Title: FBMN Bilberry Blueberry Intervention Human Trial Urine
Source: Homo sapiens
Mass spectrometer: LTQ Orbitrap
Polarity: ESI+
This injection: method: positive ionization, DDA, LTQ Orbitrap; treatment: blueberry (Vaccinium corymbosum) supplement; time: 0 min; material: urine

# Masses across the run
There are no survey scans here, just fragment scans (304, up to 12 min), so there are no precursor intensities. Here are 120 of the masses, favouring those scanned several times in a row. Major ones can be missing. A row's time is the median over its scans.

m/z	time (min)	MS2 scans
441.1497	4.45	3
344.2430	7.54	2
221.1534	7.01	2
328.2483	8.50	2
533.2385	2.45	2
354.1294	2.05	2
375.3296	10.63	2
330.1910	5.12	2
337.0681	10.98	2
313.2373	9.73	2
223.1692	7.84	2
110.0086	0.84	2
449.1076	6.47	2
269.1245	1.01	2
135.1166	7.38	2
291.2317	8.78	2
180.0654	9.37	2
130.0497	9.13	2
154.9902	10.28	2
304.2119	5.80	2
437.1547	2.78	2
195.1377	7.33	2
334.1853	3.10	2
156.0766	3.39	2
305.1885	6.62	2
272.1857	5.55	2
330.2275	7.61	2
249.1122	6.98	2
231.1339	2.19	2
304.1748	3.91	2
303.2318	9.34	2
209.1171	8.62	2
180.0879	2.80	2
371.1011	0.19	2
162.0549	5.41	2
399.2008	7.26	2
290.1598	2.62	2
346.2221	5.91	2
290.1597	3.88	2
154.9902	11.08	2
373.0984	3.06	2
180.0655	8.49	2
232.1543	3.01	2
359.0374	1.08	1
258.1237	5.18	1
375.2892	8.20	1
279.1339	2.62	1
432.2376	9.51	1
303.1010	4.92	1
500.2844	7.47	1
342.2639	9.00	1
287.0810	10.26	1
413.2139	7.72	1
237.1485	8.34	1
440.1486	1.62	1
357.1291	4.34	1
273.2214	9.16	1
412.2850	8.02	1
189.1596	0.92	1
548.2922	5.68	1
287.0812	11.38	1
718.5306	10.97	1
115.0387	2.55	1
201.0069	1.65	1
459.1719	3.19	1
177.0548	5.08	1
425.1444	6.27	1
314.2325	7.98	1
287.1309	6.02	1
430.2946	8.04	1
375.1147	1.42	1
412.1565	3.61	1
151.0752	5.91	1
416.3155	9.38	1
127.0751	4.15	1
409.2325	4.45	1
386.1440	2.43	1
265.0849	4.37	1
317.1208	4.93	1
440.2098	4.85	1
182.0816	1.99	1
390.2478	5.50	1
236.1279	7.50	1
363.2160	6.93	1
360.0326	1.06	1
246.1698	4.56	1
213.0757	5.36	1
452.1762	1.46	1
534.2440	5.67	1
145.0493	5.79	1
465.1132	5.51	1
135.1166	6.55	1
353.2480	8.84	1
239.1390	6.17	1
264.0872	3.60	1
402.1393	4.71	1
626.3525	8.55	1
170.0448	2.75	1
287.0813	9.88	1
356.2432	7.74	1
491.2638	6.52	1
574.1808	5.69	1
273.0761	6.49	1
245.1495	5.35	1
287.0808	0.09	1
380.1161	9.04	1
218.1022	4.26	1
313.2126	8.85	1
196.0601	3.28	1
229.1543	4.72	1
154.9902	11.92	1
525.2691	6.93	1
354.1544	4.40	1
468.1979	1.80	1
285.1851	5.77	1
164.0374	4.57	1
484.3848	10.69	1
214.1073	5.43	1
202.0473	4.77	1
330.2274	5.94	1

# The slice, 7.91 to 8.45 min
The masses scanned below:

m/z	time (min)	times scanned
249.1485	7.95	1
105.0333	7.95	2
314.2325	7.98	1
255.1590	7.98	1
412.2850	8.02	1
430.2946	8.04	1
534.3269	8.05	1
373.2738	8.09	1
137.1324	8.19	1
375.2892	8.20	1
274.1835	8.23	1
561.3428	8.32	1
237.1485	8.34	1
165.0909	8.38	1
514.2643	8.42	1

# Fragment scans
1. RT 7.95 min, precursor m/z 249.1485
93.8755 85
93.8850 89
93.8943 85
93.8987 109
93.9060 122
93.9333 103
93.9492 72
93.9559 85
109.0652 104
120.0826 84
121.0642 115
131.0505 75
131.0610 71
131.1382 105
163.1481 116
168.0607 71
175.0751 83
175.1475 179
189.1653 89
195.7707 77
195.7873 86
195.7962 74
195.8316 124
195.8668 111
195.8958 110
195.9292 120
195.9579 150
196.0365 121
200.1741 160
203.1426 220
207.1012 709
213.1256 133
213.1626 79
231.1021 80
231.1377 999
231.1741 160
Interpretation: C15H21O3+; most likely C15H20O3 as [M+H]+. No structure assigned. Confidence 0.73.

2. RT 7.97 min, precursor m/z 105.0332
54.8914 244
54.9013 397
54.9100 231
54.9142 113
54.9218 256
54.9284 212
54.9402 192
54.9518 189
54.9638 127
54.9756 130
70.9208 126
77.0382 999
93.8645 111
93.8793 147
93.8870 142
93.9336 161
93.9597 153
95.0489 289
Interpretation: Best ion formula, uncertain: C7H5O+. Some main peaks are unassigned, so the spectrum may be mixed.

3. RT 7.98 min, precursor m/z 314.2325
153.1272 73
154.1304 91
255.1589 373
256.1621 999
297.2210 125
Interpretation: Composition C17H32NO4+; not identified further. A better scan would help confirm this. Some main peaks are unassigned, so the spectrum may be mixed.

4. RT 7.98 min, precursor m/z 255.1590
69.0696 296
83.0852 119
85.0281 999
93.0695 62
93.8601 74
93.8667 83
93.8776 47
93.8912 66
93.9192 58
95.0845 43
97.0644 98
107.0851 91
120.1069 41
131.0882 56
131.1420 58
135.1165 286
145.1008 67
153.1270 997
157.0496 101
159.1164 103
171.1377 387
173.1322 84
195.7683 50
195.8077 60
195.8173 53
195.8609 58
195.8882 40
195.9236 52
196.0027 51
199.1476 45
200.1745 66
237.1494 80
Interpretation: Composition C14H23O4+; not identified further. Confidence 0.99.

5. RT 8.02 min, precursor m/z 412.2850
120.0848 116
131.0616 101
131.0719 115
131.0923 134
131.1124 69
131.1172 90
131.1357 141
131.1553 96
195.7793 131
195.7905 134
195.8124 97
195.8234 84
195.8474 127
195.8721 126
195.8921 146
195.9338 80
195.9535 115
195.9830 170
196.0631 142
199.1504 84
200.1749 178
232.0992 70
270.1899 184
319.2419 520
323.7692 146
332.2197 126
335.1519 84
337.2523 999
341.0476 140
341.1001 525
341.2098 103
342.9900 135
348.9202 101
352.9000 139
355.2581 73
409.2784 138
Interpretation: Mass differences fit C2H5NO2 to 337.2523.

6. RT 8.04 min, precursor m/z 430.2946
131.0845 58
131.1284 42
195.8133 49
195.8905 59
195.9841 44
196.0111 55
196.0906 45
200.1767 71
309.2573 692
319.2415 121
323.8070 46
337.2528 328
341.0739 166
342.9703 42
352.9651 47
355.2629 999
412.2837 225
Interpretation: Composition C26H40NO4+; not identified further. Confidence 1.00. Class: Steroids and steroid derivatives.
Candidates for C26H41NO5 [M+H-H2O]+, with the chance of each: CC(CCC(=O)NCC(=O)O)C1CCC2C3CCC4CC(O)CCC4(C)C3CC(=O)C12C (in silico): 11%; something else: 89%

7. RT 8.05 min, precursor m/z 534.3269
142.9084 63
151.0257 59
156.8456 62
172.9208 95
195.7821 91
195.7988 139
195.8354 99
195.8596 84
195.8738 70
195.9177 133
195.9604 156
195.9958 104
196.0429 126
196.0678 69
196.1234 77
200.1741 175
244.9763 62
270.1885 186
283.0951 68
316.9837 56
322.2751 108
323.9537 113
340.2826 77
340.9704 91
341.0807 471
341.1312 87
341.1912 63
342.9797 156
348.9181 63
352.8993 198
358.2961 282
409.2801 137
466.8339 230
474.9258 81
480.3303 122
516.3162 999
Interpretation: Best ion formula, uncertain: C26H48NO10+. Some main peaks are unassigned, so the spectrum may be mixed.

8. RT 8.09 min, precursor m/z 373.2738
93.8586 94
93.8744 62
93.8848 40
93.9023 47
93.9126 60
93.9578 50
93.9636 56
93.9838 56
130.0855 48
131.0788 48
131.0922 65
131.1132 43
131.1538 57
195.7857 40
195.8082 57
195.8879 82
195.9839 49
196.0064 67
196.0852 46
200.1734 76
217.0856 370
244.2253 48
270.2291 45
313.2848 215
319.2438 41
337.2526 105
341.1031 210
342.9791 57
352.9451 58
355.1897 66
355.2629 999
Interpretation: C24H37O3+; most likely C24H36O3 as [M+H]+. No structure assigned. Confidence 0.90. Class: Steroids and steroid derivatives.

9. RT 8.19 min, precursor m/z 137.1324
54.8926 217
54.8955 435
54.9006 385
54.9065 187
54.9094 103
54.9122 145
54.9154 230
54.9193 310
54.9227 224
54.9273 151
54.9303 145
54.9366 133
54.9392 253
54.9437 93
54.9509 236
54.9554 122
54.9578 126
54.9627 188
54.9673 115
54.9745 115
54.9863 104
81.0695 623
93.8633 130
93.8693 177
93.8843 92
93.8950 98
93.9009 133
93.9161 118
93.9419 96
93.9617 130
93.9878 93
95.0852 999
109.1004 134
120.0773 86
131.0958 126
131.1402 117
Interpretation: Composition C10H17+; not identified further. Some main peaks are unassigned, so the spectrum may be mixed.

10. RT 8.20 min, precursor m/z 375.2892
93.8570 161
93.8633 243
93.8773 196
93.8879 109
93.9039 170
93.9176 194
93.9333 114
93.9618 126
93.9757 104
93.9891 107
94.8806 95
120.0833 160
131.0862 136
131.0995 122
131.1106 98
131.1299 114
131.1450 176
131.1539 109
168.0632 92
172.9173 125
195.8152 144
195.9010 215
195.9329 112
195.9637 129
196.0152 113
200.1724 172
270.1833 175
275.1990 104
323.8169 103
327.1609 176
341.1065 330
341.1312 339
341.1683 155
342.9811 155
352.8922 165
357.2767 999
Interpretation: Composition C24H39O3+; not identified further. Some main peaks are unassigned, so the spectrum may be mixed.

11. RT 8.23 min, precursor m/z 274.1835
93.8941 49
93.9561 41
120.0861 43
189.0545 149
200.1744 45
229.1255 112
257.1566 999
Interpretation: Best ion formula, uncertain: C14H28NO2S+. A better scan would help confirm this. Confidence 0.69.

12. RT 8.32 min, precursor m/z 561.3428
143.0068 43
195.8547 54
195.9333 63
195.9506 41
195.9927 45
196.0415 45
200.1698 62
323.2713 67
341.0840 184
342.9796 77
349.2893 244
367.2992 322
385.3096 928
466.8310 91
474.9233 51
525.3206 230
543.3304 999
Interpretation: Best ion formula, uncertain: C32H49O8+. Confidence 0.69.

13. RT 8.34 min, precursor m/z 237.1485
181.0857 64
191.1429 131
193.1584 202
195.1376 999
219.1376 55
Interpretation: Composition C14H21O3+; not identified further. Confidence 0.99.

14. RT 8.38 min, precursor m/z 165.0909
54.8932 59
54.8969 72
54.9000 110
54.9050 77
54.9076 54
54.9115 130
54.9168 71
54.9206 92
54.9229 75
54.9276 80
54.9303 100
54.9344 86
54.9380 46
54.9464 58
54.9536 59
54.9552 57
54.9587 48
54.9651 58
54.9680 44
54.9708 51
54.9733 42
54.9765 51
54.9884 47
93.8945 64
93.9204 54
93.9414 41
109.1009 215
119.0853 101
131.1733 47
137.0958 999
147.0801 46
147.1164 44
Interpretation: C10H13O2+; most likely C10H12O2 as [M+H]+. No structure assigned. Confidence 0.78.

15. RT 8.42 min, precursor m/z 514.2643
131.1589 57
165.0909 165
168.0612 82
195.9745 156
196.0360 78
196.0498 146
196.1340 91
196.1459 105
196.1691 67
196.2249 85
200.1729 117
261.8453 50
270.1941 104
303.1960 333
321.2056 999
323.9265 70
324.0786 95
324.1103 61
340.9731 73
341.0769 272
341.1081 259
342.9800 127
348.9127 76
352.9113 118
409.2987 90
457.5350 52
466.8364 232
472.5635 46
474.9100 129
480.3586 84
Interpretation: C25H40NO10+; most likely C25H36O10 as [M+NH4]+. No structure assigned.

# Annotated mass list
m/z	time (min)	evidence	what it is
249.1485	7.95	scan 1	probably C15H20O3 [M+H]+
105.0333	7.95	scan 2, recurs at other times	tentatively C7H5O+ (the spectrum may be mixed) (perhaps background, or a peak's tail)
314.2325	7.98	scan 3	probably C17H32NO4+ (the spectrum may be mixed)
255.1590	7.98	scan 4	C14H23O4+
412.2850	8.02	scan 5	unlabelled
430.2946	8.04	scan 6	C26H40NO4+
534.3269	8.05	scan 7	tentatively C26H48NO10+ (the spectrum may be mixed)
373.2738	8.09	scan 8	probably C24H36O3 [M+H]+
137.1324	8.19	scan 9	probably C10H17+ (the spectrum may be mixed)
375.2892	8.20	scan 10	probably C24H39O3+ (the spectrum may be mixed)
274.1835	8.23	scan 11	tentatively C14H28NO2S+
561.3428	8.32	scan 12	tentatively C32H49O8+
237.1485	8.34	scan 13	C14H21O3+
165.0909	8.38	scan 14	probably C10H12O2 [M+H]+
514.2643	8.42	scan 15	probably C25H36O10 [M+NH4]+